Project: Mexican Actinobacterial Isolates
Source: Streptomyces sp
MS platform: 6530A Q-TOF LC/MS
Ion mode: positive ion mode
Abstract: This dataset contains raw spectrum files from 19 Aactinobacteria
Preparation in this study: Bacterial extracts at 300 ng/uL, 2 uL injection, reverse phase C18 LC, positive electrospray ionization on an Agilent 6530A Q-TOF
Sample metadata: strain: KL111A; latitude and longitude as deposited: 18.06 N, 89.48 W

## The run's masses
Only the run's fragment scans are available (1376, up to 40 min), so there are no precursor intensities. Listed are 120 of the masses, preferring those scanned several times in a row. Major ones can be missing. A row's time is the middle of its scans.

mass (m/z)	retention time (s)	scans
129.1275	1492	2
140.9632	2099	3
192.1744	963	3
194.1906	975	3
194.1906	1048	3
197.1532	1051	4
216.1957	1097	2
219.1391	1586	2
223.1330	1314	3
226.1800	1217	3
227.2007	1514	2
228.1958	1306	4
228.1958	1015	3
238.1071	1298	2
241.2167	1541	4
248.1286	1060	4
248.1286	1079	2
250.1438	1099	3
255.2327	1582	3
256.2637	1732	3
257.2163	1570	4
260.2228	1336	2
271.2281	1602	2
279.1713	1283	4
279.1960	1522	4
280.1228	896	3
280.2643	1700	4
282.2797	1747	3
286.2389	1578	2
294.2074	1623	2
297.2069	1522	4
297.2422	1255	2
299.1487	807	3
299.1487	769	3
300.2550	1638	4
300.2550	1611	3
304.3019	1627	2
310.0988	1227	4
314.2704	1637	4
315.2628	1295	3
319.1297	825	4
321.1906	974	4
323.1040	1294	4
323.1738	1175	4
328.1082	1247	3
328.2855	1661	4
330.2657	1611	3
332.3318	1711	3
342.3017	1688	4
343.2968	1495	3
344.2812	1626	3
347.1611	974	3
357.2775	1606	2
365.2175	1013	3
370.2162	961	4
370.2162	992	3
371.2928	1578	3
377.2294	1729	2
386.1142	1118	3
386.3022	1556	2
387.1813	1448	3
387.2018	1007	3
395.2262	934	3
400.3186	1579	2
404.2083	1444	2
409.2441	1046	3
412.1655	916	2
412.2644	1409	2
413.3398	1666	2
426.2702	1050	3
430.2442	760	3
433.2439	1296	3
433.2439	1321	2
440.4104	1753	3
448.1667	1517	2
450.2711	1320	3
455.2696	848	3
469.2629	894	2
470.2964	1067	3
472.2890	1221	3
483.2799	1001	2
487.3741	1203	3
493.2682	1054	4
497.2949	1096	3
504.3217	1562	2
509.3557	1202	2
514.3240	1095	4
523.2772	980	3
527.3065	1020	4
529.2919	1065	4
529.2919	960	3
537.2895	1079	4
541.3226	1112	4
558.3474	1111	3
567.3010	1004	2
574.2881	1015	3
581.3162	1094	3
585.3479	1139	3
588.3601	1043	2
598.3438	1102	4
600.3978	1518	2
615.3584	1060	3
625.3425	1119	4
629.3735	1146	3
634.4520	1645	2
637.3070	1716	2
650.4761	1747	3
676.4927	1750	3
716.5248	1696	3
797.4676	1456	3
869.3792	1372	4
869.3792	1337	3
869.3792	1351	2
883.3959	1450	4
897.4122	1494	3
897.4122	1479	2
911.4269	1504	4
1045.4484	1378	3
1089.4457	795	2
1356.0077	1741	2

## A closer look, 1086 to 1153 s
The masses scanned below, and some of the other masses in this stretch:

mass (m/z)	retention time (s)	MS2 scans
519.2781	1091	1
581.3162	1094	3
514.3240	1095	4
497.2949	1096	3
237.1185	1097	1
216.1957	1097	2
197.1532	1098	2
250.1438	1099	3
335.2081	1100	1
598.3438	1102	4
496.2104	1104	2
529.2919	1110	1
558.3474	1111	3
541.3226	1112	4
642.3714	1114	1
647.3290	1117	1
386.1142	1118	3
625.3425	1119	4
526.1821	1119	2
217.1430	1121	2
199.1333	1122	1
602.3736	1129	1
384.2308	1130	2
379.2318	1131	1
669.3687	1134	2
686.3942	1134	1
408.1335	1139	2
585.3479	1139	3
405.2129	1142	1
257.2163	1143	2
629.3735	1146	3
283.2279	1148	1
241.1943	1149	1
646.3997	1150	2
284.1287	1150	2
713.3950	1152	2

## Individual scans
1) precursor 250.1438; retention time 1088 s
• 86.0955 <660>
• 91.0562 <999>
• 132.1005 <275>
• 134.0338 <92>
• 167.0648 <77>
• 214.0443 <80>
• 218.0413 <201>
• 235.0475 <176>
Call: Tentative composition C14H20NO3+. This scan alone may not settle the call. Some main peaks are unassigned, so the spectrum may be mixed.

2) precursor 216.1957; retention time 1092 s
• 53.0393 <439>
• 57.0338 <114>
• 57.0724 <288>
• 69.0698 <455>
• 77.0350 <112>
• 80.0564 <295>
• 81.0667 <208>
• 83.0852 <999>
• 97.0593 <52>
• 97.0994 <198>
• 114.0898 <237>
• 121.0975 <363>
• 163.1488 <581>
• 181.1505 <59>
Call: Ion formula C12H26NO2+; adduct and structure open.
Peaks:
- 53.0393 C4H5+
- 57.0338 C3H5O+ (loss of C9H21NO)
- 69.0698 C5H9+ (loss of C7H17NO2)
- 83.0852 C6H11+ (loss of C6H15NO2)
- 97.0994 C7H13+ (loss of C5H13NO2)
- 114.0898 C6H12NO+ (loss of C6H14O)
- 163.1488 C12H19+ (loss of 2 H2O + NH3)

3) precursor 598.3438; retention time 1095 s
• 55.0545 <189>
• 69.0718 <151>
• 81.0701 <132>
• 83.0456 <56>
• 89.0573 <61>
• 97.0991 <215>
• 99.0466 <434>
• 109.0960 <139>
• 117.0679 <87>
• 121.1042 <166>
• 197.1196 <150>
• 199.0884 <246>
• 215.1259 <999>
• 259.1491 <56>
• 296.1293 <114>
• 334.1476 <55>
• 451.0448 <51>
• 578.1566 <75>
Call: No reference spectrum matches. No confident formula. Small ions: 97.0991 C7H13+, 55.0545 C4H7+.

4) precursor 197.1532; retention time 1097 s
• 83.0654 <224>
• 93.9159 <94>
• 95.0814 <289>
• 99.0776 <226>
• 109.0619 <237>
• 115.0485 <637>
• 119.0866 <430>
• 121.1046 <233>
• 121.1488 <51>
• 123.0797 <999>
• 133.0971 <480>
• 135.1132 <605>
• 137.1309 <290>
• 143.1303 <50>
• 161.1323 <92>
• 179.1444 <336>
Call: Ion C12H21O2+, likely [M+H]+ of C12H20O2; structure open. Some main peaks are unassigned, so the spectrum may be mixed.

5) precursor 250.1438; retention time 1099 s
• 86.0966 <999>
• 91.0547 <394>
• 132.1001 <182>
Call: Ion formula C14H20NO3+; adduct and structure open. Class: Carboxylic acids and derivatives.
Peaks:
- 86.0966 C5H12N+ (loss of C9H8O3)
- 91.0547 C7H7+ (loss of C7H13NO3)
- 132.1001 C6H14NO2+ (loss of C8H6O)

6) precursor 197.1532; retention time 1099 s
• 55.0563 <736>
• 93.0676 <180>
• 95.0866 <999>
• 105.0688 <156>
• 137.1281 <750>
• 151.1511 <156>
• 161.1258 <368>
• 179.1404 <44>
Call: Ion C12H21O2+, likely [M+H]+ of C12H20O2; structure open. Some main peaks are unassigned, so the spectrum may be mixed.

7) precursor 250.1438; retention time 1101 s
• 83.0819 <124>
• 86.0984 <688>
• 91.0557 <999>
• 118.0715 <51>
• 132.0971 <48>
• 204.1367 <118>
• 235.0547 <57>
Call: Ion formula C14H20NO3+; adduct and structure open. Class: Carboxylic acids and derivatives. This scan alone may not settle the call.
Peaks:
- 91.0557 C7H7+ (loss of C7H13NO3)
- 204.1367 C13H18NO+ (loss of CH2O2)

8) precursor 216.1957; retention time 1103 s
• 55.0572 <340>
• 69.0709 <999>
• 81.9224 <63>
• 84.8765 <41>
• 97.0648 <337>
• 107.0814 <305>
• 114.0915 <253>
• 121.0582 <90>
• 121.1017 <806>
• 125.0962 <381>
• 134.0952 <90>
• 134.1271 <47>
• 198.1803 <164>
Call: Ion formula C12H26NO2+; adduct and structure open.
Peaks:
- 69.0709 C5H9+ (loss of C7H17NO2)
- 97.0648 C6H9O+
- 114.0915 C6H12NO+ (loss of C6H14O)
- 121.1017 C9H13+

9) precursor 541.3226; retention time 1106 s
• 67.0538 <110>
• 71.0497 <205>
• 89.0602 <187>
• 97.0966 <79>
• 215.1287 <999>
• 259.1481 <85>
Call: Ion formula C25H49O12+; adduct and structure open. This scan alone may not settle the call.
Peaks:
- 67.0538 C5H7+
- 71.0497 C4H7O+
- 89.0602 C4H9O2+
- 215.1287 C11H19O4+
- 259.1481 C20H19+

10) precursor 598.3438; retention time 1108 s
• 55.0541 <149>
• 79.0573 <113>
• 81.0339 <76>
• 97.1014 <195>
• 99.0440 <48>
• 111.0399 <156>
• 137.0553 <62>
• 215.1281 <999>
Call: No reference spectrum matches. No confident formula. Small ions: 97.1014 C7H13+, 55.0541 C4H7+.

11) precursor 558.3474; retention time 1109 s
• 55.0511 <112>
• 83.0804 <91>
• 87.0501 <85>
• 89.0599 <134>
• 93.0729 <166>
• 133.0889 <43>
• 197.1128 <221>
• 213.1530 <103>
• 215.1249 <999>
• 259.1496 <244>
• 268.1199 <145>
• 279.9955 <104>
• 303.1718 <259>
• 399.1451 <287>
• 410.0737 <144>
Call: Tentative composition C25H52NO12+. Another ion of the same compound would help confirm this.
Peaks:
- 89.0599 C4H9O2+
- 215.1249 C11H19O4+
- 259.1496 C20H19+
- 268.1199 C13H18NO5+
- 303.1718 C22H23O+

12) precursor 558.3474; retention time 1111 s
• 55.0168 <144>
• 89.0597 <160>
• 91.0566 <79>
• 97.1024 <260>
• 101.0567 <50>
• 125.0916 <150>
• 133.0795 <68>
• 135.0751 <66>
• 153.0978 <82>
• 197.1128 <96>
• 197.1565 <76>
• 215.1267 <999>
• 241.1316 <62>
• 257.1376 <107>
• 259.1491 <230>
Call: Tentative composition C25H52NO12+. Another ion of the same compound would help confirm this.
Peaks:
- 55.0168 C3H3O+
- 89.0597 C4H9O2+
- 97.1024 C7H13+
- 215.1267 C11H19O4+
- 257.1376 C13H21O5+
- 259.1491 C20H19+

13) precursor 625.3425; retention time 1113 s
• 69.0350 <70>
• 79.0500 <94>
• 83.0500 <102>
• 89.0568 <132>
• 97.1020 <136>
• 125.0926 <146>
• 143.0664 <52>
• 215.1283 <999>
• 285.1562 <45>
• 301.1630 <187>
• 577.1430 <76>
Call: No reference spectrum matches. No confident formula. Small ions: 97.1020 C7H13+, 69.0350 C4H5O+.

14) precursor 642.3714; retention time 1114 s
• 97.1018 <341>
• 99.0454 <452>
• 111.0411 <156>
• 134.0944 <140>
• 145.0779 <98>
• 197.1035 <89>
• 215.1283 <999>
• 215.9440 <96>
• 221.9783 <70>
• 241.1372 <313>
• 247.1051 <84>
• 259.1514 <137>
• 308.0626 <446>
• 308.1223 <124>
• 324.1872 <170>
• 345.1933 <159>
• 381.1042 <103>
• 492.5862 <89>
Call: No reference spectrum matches. No confident formula. Small ions: 99.0454 C5H7O2+, 97.1018 C7H13+.

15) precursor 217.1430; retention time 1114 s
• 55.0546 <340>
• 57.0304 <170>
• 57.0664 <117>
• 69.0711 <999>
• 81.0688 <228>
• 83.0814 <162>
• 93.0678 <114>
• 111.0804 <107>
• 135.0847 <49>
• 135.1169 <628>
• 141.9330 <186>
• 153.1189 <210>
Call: Ion C11H21O4+, likely [M+H]+ of C11H20O4; structure open.
Peaks:
- 55.0546 C4H7+ (loss of C7H14O4)
- 69.0711 C5H9+ (loss of C6H12O4)
- 81.0688 C6H9+ (loss of C5H12O4)
- 93.0678 C7H9+
- 111.0804 C7H11O+ (loss of C4H10O3)
- 135.1169 C10H15+
Chance of each structure for C11H20O4 [M+H]+:
- Undecanedioic acid, O=C(O)CCCCCCCCCC(=O)O, p=39%
- not listed, p=61%

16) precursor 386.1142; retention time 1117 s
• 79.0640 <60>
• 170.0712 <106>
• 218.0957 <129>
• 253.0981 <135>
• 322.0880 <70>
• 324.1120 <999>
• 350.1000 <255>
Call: [M+H]+ of C22H15N3O4, probably chromopyrrolic acid, O=C(O)c1[nH]c(C(=O)O)c(-c2c[nH]c3ccccc23)c1-c1c[nH]c2ccccc12. This scan alone may not settle the call.
Peaks:
- 170.0712 C10H8N3+
- 218.0957 C16H12N+ (loss of C6H4N2O4)
- 324.1120 C21H14N3O+ (loss of CH2O3)
Chance of each structure for C22H15N3O4 [M+H]+:
- chromopyrrolic acid, O=C(O)c1[nH]c(C(=O)O)c(-c2c[nH]c3ccccc23)c1-c1c[nH]c2ccccc12, p=74%
- not listed, p=26%

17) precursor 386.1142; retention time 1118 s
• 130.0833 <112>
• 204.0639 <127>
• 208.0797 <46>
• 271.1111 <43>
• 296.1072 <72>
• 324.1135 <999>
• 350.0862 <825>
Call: [M+H]+ of C22H15N3O4, probably chromopyrrolic acid, O=C(O)c1[nH]c(C(=O)O)c(-c2c[nH]c3ccccc23)c1-c1c[nH]c2ccccc12.
Peaks:
- 204.0639 C11H10NO3+ (loss of C11H6N2O)
- 271.1111 C20H15O+ (loss of C2HN3O3)
- 296.1072 C21H14NO+ (loss of CH2N2O3)
- 324.1135 C21H14N3O+ (loss of CH2O3)
Chance of each structure for C22H15N3O4 [M+H]+:
- chromopyrrolic acid, O=C(O)c1[nH]c(C(=O)O)c(-c2c[nH]c3ccccc23)c1-c1c[nH]c2ccccc12, p=79%
- not listed, p=21%

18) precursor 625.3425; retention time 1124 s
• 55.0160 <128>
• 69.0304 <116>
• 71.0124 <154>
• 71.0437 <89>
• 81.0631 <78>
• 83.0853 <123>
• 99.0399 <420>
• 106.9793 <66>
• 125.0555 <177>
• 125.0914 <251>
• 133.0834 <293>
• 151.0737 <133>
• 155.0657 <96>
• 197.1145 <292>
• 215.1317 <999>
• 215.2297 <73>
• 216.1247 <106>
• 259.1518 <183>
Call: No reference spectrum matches. No confident formula. Small ions: 83.0853 C6H11+, 71.0124 C3H3O2+, 55.0160 C3H3O+.

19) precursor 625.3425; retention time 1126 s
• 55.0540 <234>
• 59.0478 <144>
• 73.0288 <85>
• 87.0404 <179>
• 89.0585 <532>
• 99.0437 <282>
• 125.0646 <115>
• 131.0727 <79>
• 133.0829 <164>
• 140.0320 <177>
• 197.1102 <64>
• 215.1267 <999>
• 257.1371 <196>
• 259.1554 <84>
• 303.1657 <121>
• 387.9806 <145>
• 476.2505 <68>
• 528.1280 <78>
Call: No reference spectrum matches. No confident formula. Small ions: 89.0585 C4H9O2+, 73.0288 C3H5O2+, 59.0478 C3H7O+, 55.0540 C4H7+.

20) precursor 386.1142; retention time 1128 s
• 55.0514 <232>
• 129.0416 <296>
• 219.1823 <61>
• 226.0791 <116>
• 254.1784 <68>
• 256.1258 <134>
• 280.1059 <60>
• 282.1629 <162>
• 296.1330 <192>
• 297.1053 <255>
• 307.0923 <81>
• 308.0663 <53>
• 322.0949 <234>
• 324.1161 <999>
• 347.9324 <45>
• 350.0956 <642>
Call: [M+H]+ of C22H15N3O4, probably chromopyrrolic acid, O=C(O)c1[nH]c(C(=O)O)c(-c2c[nH]c3ccccc23)c1-c1c[nH]c2ccccc12.
Peaks:
- 308.0663 C16H10N3O4+ (loss of C6H6)
- 322.0949 C21H12N3O+ (loss of CH2O2 + H2O)
- 324.1161 C21H14N3O+ (loss of CH2O3)
- 350.0956 C22H12N3O2+ (loss of 2 H2O)
Chance of each structure for C22H15N3O4 [M+H]+:
- chromopyrrolic acid, O=C(O)c1[nH]c(C(=O)O)c(-c2c[nH]c3ccccc23)c1-c1c[nH]c2ccccc12, p=72%
- not listed, p=28%

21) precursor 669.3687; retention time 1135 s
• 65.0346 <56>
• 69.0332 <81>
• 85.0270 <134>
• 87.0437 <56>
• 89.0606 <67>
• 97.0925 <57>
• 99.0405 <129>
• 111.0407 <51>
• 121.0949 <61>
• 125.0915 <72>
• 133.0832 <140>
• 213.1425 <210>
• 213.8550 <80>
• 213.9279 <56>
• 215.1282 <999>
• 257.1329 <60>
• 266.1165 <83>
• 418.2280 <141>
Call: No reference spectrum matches. No confident formula. Small ions: 89.0606 C4H9O2+, 87.0437 C4H7O2+.

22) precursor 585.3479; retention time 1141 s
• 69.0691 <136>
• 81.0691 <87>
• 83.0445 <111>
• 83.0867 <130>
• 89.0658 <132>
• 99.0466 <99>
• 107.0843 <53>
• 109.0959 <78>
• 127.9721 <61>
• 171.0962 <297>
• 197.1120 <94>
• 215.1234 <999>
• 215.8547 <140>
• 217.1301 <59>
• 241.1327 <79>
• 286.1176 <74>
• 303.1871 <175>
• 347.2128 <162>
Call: Ion formula C27H53O13+; adduct and structure open. This scan alone may not settle the call. Some main peaks are unassigned, so the spectrum may be mixed.

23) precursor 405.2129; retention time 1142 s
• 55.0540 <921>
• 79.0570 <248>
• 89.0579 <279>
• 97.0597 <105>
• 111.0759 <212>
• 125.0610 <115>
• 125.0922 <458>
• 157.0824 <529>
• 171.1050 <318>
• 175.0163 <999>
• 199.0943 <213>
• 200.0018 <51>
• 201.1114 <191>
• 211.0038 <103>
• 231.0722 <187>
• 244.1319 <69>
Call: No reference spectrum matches. No confident formula. Small ions: 125.0610 C7H9O2+, 89.0579 C4H9O2+, 55.0540 C4H7+.

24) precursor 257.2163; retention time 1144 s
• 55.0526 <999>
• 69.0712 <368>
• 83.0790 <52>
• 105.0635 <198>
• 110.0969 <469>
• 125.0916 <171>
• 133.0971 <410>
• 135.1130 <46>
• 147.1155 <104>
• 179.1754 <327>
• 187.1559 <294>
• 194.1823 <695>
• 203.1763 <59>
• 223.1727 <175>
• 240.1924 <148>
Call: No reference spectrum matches. No confident formula. Small ions: 55.0526 C4H7+.

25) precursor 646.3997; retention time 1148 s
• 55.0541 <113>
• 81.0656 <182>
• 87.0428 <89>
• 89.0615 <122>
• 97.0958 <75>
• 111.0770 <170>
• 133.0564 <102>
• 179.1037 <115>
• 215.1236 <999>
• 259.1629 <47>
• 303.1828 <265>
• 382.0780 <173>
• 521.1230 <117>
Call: Tentative composition C29H60NO14+. Another ion of the same compound would help confirm this. Some main peaks are unassigned, so the spectrum may be mixed.

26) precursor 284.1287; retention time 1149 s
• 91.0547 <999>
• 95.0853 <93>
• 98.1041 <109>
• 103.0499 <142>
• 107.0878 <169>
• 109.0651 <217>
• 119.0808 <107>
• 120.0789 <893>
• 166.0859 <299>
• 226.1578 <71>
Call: [M+H]+ of C17H17NO3, probably O=C(Cc1ccccc1)NC(Cc1ccccc1)C(=O)O. Class: Carboxylic acids and derivatives.
Peaks:
- 91.0547 C7H7+ benzyl/tropylium
- 95.0853 C7H11+ (loss of C10H7NO3)
- 109.0651 C7H9O+ (loss of C10H9NO2)
- 120.0789 C8H10N+ phenylalanine immonium
- 166.0859 C9H12NO2+ (*NC(Cc1ccccc1)C(=O)O)
Chance of each structure for C17H17NO3 [M+H]+:
- O=C(Cc1ccccc1)NC(Cc1ccccc1)C(=O)O, p=88%
- not listed, p=12%

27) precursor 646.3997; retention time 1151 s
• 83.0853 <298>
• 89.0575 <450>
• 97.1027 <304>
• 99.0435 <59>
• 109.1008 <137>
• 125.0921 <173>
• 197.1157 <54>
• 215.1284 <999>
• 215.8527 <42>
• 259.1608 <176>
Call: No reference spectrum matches. No confident formula. Small ions: 97.1027 C7H13+, 83.0853 C6H11+.

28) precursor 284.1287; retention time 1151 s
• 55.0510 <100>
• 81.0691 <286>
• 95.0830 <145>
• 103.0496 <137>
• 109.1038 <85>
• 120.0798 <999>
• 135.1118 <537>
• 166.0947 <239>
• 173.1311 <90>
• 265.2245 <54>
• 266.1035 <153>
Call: Ion formula C17H18NO3+; adduct and structure open. This scan alone may not settle the call. Some main peaks are unassigned, so the spectrum may be mixed.

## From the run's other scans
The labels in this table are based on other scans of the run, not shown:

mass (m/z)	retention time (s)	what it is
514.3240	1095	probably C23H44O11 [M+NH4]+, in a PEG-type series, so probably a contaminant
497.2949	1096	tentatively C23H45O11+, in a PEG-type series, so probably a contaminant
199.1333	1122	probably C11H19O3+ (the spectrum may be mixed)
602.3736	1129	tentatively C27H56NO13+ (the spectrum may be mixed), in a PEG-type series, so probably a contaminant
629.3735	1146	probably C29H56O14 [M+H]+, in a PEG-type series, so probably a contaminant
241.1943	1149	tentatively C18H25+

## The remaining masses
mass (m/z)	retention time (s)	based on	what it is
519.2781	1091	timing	probably [M+Na]+ of the molecule that gives 514.3240 (C23H44O11), in a PEG-type series, so probably a contaminant
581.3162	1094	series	likely an ethoxylated polymer, in a series with steps of C2H4O
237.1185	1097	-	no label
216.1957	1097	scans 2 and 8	C12H26NO2+
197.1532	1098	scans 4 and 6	probably C12H20O2 [M+H]+ (the spectrum may be mixed)
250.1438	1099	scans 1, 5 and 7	tentatively C14H20NO3+ (the spectrum may be mixed)
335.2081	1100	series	likely an ethoxylated polymer, in a series with steps of C2H4O
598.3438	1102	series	likely an ethoxylated polymer, in a series with steps of C2H4O
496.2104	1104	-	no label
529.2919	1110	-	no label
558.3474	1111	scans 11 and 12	tentatively C25H52NO12+, in a PEG-type series, so probably a contaminant
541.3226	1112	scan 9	probably C25H49O12+, in a PEG-type series, so probably a contaminant
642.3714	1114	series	likely an ethoxylated polymer, in a series with steps of C2H4O
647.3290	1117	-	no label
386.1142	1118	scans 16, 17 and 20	likely chromopyrrolic acid, C22H15N3O4 [M+H]+
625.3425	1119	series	likely an ethoxylated polymer, in a series with steps of C2H4O
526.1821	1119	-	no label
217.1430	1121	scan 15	probably C11H20O4 [M+H]+
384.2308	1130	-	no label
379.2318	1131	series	likely an ethoxylated polymer, in a series with steps of C2H4O
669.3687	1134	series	likely an ethoxylated polymer, in a series with steps of C2H4O
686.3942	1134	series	likely an ethoxylated polymer, in a series with steps of C2H4O
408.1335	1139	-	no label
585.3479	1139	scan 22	probably C27H53O13+ (the spectrum may be mixed), in a PEG-type series, so probably a contaminant
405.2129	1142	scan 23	no label
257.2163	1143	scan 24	no label
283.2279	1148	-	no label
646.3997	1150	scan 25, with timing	probably [M+NH4]+ of the molecule that gives 629.3735 (C29H56O14), in a PEG-type series, so probably a contaminant
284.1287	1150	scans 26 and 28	likely O=C(Cc1ccccc1)NC(Cc1ccccc1)C(=O)O, C17H17NO3 [M+H]+
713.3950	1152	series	likely an ethoxylated polymer, in a series with steps of C2H4O

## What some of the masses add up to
- At 1095 s, 2 masses probably come from one molecule, C23H44O11, in a PEG-type series, so probably a contaminant: 514.3240 [M+NH4]+ and 519.2781 [M+Na]+.
- At 1146 s, 2 masses probably come from one molecule, C29H56O14, in a PEG-type series, so probably a contaminant: 629.3735 [M+H]+ and 646.3997 [M+NH4]+.